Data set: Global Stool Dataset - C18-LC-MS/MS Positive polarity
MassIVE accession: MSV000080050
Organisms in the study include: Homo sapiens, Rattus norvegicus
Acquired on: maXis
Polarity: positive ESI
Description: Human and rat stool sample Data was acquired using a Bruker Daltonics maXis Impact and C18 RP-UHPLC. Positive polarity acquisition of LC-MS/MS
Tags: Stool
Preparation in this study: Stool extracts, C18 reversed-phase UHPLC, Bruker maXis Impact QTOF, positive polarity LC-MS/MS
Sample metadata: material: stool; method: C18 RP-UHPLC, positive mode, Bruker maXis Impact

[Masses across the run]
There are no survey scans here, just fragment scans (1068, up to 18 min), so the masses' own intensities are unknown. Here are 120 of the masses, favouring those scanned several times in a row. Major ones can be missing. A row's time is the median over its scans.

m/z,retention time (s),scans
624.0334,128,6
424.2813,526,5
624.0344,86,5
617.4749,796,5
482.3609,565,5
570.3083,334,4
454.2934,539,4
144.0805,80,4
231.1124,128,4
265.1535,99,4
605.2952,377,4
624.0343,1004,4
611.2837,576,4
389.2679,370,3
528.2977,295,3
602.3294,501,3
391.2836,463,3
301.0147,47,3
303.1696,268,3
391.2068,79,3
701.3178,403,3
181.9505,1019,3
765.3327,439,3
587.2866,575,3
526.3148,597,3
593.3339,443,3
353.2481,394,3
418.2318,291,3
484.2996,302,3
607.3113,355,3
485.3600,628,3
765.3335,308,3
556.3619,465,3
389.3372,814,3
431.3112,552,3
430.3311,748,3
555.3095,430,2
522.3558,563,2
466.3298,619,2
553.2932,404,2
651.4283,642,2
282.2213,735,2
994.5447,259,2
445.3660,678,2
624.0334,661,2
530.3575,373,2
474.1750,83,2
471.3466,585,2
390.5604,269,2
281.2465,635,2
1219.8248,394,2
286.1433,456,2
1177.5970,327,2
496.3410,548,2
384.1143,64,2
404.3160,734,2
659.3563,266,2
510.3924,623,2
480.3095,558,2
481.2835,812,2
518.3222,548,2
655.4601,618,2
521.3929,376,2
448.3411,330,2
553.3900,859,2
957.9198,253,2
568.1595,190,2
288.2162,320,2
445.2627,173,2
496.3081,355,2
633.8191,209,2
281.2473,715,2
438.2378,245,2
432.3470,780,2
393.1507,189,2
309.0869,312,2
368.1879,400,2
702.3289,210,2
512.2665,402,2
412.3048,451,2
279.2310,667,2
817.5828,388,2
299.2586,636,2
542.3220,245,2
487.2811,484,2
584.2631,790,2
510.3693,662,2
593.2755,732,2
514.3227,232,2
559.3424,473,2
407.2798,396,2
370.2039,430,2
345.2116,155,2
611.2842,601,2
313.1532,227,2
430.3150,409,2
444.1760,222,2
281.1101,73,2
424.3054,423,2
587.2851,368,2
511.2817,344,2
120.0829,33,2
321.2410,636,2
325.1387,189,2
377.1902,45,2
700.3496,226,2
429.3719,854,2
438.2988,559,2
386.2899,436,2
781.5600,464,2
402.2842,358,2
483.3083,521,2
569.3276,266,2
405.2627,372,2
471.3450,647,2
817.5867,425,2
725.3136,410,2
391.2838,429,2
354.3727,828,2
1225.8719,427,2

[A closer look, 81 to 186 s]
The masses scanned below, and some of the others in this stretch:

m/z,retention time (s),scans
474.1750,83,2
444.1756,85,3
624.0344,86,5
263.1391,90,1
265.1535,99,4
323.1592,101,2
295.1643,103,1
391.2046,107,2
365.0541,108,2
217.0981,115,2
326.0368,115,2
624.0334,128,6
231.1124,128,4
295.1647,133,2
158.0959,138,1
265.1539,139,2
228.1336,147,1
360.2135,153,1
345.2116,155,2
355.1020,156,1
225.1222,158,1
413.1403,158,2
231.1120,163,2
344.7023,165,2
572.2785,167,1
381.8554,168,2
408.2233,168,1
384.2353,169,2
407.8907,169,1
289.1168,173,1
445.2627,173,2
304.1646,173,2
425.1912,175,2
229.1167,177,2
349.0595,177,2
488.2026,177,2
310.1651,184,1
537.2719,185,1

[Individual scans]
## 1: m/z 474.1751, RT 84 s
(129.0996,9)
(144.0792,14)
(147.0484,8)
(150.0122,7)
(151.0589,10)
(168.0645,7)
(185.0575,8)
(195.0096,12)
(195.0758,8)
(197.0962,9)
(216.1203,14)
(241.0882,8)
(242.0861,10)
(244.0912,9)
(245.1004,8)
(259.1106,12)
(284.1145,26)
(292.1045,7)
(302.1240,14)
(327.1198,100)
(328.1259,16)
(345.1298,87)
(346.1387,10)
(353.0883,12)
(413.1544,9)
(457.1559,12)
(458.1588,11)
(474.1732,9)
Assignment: Ion formula probably C20H24N7O7+. A better scan would help confirm this.
Peak assignments: 474.1732 precursor; 413.1544 C19H21N6O5+; 353.0883 C17H13N4O5+; 345.1298 C15H17N6O4+; 292.1045 C12H14N5O4+; 284.1145 C14H14N5O2+; 244.0912 C9H14N3O5+; 242.0861 C8H12N5O4+; 197.0962 C14H13O+; 195.0758 C9H11N2O3+; 185.0575 C8H5N6+; 168.0645 C8H10NO3+; 151.0589 C5H11O5+
Chance of each structure for C20H23N7O7 [M+H]+: Folinic acid, Nc1nc(=O)c2c([nH]1)NCC(CNc1ccc(C(=O)NC(CCC(=O)O)C(=O)O)cc1)N2C=O: 0.24; 10-Formyltetrahydrofolate, Nc1nc2c(c(=O)[nH]1)NC(CN(C=O)c1ccc(C(=O)NC(CCC(=O)O)C(=O)O)cc1)CN2: 0.13; CN1C(=O)c2nc(N)nc(=O)n2CC1CNc1ccc(C(=O)NC(CCC(=O)O)C(=O)O)cc1: 0.05; something else: 0.58

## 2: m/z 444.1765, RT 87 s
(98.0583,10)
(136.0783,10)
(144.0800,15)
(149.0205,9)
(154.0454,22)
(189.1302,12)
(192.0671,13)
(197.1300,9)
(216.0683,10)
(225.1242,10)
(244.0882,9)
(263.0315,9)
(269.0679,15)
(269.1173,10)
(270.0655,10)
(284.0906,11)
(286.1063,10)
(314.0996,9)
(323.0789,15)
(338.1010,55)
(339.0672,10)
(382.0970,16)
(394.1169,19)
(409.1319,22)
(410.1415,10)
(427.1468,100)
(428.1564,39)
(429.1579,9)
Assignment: Ion formula probably C22H26N3O7+.
Peak assignments: 428.1564 C22H24N2O7+•; 427.1468 C22H23N2O7+; 394.1169 C21H18N2O6+•; 338.1010 C19H16NO5+; 323.0789 C18H13NO5+•; 286.1063 C16H16NO4+; 284.0906 C16H14NO4+; 270.0655 C19H10O2+•; 269.1173 C17H17O3+; 269.0679 C15H11NO4+•; 225.1242 C11H17N2O3+; 216.0683 C15H8N2+•; 192.0671 C13H8N2+•; 144.0800 C10H10N+
Chance of each structure for C22H25N3O7 [M+H]+: CNc1ccc2c(c1O)C(O)=C1C(=O)C3(O)C(O)=C(C(N)=O)C(=O)C(N(C)C)C3CC1C2: 0.35; CCC1c2cncc(O)c2C(O)=C2C(=O)C3(O)C(O)=C(C(N)=O)C(=O)C(N(C)C)C3CC21: 0.04; something else: 0.61

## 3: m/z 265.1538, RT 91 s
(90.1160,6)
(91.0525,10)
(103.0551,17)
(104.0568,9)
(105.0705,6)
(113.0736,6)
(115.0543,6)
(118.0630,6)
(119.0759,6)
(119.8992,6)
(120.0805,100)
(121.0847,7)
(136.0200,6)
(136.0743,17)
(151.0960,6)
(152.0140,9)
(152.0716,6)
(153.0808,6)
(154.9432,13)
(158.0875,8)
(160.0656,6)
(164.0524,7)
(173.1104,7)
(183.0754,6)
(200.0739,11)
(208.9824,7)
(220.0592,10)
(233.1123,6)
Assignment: C14H21N2O3+; most likely C14H20N2O3 as [M+H]+. No structure assigned.
Peak assignments: 183.0754 C8H11N2O3+; 136.0743 C8H10NO+; 120.0805 C8H10N+; 115.0543 C9H7+; 105.0705 C8H9+; 103.0551 C8H7+

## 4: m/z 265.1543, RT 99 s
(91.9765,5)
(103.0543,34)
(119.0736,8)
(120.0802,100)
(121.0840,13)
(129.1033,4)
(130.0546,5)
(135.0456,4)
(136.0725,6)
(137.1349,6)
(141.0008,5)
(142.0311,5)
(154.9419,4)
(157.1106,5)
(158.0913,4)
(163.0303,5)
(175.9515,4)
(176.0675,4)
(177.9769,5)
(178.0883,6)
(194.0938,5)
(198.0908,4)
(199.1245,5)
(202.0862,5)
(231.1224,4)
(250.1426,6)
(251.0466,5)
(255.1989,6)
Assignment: C14H21N2O3+; most likely C14H20N2O3 as [M+H]+. No structure assigned. Likely class: Carboxylic acids and derivatives.
Peak assignments: 202.0862 C12H12NO2+; 198.0908 C13H12NO+; 120.0802 C8H10N+; 103.0543 C8H7+

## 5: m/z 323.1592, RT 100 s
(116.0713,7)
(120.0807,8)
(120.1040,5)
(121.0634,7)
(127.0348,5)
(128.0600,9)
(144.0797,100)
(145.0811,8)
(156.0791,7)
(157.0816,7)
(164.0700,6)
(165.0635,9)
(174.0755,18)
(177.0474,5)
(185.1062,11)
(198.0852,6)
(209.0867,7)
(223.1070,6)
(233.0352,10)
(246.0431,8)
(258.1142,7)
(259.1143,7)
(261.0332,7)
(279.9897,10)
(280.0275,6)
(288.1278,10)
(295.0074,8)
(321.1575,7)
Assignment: Ion formula probably C16H23N2O5+.
Peak assignments: 223.1070 C11H15N2O3+; 185.1062 C12H13N2+; 174.0755 C7H12NO4+; 164.0700 C9H10NO2+; 144.0797 C10H10N+; 121.0634 C8H9O+; 120.0807 C8H10N+; 116.0713 C5H10NO2+

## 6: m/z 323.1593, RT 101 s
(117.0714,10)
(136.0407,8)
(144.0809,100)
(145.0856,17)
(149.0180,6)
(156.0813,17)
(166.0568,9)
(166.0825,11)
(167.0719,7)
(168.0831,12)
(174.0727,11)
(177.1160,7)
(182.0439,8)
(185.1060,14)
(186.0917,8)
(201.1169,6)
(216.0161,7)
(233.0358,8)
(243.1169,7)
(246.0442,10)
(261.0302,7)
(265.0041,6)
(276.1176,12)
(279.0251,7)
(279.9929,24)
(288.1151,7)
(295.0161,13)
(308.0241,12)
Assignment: Low-mass fragments fit 156.0813 C11H10N+, 144.0809 C10H10N+. Formula candidates: C16H23N2O5+, score 0.14.

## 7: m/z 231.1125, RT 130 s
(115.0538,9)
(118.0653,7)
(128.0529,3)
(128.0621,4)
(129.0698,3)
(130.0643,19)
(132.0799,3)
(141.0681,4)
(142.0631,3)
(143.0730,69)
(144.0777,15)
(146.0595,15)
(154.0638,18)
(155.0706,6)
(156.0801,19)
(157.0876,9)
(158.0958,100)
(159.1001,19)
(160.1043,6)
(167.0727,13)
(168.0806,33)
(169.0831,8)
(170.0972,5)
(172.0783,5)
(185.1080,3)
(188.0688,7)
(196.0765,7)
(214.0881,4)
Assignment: [M+H]+ of C13H14N2O2. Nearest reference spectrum Tetrahydroharman-3-carboxylic acid, CC1NC(C(=O)O)Cc2c1[nH]c1ccccc21; the fit is partial, so an isomer is as likely.
Peak assignments: 196.0765 C13H10NO+; 188.0688 C11H10NO2+; 170.0972 C12H12N+; 168.0806 C12H10N+; 167.0727 C12H9N+•; 158.0958 C11H12N+; 156.0801 C11H10N+; 154.0638 C11H8N+; 146.0595 C9H8NO+; 143.0730 C10H9N+•; 130.0643 C9H8N+; 118.0653 C8H8N+

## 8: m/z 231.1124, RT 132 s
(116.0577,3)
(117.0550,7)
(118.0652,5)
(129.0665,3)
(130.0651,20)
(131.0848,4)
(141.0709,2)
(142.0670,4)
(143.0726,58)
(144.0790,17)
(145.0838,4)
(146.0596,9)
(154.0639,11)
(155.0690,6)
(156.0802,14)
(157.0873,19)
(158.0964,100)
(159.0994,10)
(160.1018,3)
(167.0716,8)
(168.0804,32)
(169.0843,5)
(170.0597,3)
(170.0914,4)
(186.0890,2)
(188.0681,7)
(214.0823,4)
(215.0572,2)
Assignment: [M+H]+ of Tetrahydroharman-3-carboxylic acid (C13H14N2O2); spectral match. CC1NC(C(=O)O)Cc2c1[nH]c1ccccc21. Class: Alkaloids and derivatives / Harmala alkaloids.
Peak assignments: 168.0804 C12H10N+; 158.0964 C11H12N+; 157.0873 C11H11N+•; 156.0802 C11H10N+; 154.0639 C11H8N+; 146.0596 C9H8NO+; 143.0726 C10H9N+•; 131.0848 C10H11+; 130.0651 C9H8N+ indolylmethyl (quinolinium); 129.0665 C5H9N2O2+; 118.0652 C8H8N+

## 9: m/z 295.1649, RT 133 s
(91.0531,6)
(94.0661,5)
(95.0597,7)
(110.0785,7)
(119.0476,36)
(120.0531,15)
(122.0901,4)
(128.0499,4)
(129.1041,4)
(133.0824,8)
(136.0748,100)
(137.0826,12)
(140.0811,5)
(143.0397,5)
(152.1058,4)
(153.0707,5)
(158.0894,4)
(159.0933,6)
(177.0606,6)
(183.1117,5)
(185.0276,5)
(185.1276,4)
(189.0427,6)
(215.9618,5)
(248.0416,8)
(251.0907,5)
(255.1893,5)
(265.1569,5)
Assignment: C15H23N2O4+; most likely C15H22N2O4 as [M+H]+. No structure assigned. Likely class: Carboxylic acids and derivatives.
Peak assignments: 185.1276 C9H17N2O2+; 183.1117 C9H15N2O2+; 152.1058 C9H14NO+; 137.0826 C8H11NO+•; 136.0748 C8H10NO+; 128.0499 C9H6N+; 95.0597 C5H7N2+; 91.0531 C7H7+

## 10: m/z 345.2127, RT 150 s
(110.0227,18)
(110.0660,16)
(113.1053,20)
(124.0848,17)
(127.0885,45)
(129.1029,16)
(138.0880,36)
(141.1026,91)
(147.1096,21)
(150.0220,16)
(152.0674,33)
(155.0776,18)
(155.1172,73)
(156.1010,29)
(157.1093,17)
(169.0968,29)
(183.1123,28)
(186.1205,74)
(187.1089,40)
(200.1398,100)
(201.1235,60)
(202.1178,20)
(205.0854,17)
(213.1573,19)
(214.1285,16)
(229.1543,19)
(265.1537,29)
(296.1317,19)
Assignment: C15H29N4O5+; most likely C15H28N4O5 as [M+H]+. No structure assigned.
Peak assignments: 265.1537 C14H21N2O3+; 229.1543 C11H21N2O3+; 205.0854 C12H13O3+; 202.1178 C8H16N3O3+; 201.1235 C9H17N2O3+; 200.1398 C9H18N3O2+; 187.1089 C11H13N3+•; 183.1123 C9H15N2O2+; 169.0968 C8H13N2O2+; 156.1010 C8H14NO2+; 155.1172 C8H15N2O+; 141.1026 C7H13N2O+; 138.0880 C3H12N3O3+; 129.1029 C6H13N2O+; 110.0227 C5H4NO2+

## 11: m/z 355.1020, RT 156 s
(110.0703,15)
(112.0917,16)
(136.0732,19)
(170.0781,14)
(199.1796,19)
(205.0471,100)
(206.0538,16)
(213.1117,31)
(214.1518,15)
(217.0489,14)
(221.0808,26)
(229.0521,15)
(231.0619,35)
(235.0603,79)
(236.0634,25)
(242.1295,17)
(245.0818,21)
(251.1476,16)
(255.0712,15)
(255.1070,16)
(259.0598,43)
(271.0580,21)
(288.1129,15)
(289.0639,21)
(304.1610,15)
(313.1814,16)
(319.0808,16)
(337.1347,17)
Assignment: C16H19O9+; most likely C16H18O9 as [M+H]+. No structure assigned. Much of the strong signal is not assigned to this ion.

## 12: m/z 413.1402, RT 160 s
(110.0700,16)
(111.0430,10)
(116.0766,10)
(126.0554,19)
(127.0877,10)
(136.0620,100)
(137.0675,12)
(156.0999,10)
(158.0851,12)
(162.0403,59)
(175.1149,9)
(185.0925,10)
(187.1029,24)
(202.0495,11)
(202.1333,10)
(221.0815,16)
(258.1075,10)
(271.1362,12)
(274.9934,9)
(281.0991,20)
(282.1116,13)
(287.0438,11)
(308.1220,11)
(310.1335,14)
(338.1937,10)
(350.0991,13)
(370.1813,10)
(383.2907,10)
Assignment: [M+H]+ of C15H20N6O8; best candidate, uncertain: N6-Threonylcarbamoyladenosine, CC(O)C(NC(=O)Nc1ncnc2c1ncn2C1OC(CO)C(O)C1O)C(=O)O.
Peak assignments: 281.0991 C10H13N6O4+; 258.1075 C10H16N3O5+; 202.1333 C12H16N3+; 202.0495 C11H8NO3+; 185.0925 C8H13N2O3+; 136.0620 C5H6N5+; 126.0554 C6H8NO2+; 111.0430 C6H7O2+; 110.0700 C5H8N3+
Chance of each structure for C15H20N6O8 [M+H]+: N6-Threonylcarbamoyladenosine, CC(O)C(NC(=O)Nc1ncnc2c1ncn2C1OC(CO)C(O)C1O)C(=O)O: 0.51; CC(O)C(NC(=O)Nc1ncnc2c1ncn2C1(CO)OCC(O)C1O)C(=O)O: 0.05; CC(O)C(NC(=O)Nc1ncnc2c1ncn2C1(O)COC(CO)C1O)C(=O)O: 0.03; something else: 0.41

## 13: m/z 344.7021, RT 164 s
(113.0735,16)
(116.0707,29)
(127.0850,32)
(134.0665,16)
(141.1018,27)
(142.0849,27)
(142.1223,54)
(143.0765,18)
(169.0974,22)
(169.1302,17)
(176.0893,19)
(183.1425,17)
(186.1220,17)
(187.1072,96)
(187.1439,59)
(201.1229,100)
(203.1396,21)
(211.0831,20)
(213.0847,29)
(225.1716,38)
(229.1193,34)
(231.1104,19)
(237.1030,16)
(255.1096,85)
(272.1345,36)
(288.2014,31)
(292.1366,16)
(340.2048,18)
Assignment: Low-mass fragments fit 116.0707 C5H10NO2+.

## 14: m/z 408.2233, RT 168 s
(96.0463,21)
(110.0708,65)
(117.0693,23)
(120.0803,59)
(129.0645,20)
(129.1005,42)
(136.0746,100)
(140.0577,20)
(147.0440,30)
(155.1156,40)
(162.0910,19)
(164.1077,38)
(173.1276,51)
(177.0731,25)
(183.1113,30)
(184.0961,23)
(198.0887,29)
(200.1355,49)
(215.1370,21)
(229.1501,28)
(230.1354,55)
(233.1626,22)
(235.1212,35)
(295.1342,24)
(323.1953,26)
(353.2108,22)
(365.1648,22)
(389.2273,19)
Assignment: Low-mass fragments fit 164.1077 C10H14NO+, 120.0803 C8H10N+, 117.0693 C9H9+.

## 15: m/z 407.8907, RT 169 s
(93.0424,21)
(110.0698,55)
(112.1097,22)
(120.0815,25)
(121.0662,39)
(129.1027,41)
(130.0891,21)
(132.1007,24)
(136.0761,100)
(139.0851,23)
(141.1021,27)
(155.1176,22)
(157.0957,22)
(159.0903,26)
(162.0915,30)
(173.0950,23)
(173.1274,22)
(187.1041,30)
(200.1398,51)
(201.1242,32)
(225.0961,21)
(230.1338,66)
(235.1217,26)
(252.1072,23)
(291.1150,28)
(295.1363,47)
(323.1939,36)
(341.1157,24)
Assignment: Low-mass fragments fit 136.0761 C8H10NO+, 129.1027 C6H13N2O+, 120.0815 C8H10N+.

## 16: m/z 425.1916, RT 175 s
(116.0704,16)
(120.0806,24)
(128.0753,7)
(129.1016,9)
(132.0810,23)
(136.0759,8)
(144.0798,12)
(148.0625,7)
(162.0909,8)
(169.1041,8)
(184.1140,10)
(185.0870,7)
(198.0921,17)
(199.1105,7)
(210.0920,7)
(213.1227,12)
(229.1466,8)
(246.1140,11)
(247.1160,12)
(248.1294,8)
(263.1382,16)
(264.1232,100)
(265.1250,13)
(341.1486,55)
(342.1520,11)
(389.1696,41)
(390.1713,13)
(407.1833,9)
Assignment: C20H29N2O8+; most likely C20H28N2O8 as [M+H]+. No structure assigned.
Peak assignments: 389.1696 C20H25N2O6+; 341.1486 C19H21N2O4+; 264.1232 C14H18NO4+; 263.1382 C14H19N2O3+; 247.1160 C11H19O6+; 246.1140 C17H14N2+•; 213.1227 C10H17N2O3+; 210.0920 C14H12NO+; 199.1105 C14H15O+; 198.0921 C13H12NO+; 162.0909 C10H12NO+; 144.0798 C10H10N+; 136.0759 C8H10NO+; 132.0810 C9H10N+; 129.1016 C6H13N2O+; 120.0806 C8H10N+; 116.0704 C5H10NO2+
Chance of each structure for C20H28N2O8 [M+H]+: O=C(CNC(Cc1ccccc1)C(=O)N1CCCC1C(=O)O)C(O)C(O)C(O)CO (in silico): 0.19; O=C(O)C1CCCN1C(=O)C(Cc1ccccc1)NCC1(O)OC(CO)C(O)C1O (in silico): 0.04; something else: 0.77

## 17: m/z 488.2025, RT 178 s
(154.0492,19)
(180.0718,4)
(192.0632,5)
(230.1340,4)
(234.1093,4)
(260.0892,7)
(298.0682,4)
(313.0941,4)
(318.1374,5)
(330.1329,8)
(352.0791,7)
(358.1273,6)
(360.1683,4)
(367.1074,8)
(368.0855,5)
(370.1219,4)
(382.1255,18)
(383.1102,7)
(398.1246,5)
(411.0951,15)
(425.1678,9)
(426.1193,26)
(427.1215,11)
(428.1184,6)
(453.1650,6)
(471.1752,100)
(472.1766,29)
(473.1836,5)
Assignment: Precursor loses NH3 to 471.1752. Formula candidates: C24H30N3O8+, score 0.60. Under C24H30N3O8+: fragments: 471.1752 C24H27N2O8+, 453.1650 C24H25N2O7+, 425.1678 C23H25N2O6+, 398.1246 C21H20NO7+, 383.1102 C21H19O7+, 360.1683 C22H22N3O2+, 358.1273 C19H20NO6+, 352.0791 C14H14N3O8+, 330.1329 C18H20NO5+, 154.0492 C7H8NO3+.

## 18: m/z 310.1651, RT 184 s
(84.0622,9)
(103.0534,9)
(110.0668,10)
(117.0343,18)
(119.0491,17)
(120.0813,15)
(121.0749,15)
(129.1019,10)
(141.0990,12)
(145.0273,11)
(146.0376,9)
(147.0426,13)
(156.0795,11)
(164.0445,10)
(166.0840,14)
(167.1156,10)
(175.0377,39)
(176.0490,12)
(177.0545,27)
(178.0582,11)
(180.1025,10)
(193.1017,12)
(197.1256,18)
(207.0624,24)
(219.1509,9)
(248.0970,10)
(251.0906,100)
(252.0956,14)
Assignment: Composition C16H24NO5+; not identified further. Likely class: Cinnamic acids and derivatives.
Peak assignments: 251.0906 C13H15O5+; 193.1017 C15H13+; 180.1025 C10H14NO2+; 177.0545 C10H9O3+; 156.0795 C11H10N+; 147.0426 C9H7O2+; 145.0273 C9H5O2+; 120.0813 C8H10N+; 119.0491 C8H7O+; 117.0343 C8H5O+; 103.0534 C8H7+

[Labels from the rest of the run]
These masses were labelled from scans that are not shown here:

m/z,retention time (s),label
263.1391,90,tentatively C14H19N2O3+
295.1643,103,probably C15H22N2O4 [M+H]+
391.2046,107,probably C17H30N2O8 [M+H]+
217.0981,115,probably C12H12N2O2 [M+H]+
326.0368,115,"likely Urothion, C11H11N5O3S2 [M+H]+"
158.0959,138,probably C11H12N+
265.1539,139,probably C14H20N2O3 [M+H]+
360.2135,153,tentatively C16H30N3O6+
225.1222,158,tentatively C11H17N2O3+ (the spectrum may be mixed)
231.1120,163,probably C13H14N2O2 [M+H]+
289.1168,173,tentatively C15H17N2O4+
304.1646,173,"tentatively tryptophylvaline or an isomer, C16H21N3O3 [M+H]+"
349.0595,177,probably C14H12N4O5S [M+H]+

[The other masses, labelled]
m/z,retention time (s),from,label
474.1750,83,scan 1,tentatively C20H24N7O7+
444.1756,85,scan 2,tentatively C22H26N3O7+
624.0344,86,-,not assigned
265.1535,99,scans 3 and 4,probably C14H20N2O3 [M+H]+
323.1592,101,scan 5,tentatively C16H23N2O5+
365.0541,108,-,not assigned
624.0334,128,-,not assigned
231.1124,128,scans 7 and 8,"putatively Tetrahydroharman-3-carboxylic acid, C13H14N2O2 [M+H]+"
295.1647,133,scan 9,probably C15H22N2O4 [M+H]+
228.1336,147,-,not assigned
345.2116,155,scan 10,probably C15H28N4O5 [M+H]+
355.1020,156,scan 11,probably C16H18O9 [M+H]+ (the spectrum may be mixed)
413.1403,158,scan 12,"tentatively N6-Threonylcarbamoyladenosine, C15H20N6O8 [M+H]+"
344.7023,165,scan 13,not assigned
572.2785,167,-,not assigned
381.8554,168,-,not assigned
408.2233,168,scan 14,not assigned
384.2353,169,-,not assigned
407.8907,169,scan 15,not assigned
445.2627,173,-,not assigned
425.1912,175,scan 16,probably C20H28N2O8 [M+H]+
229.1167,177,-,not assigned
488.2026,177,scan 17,not assigned
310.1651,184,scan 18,C16H24NO5+
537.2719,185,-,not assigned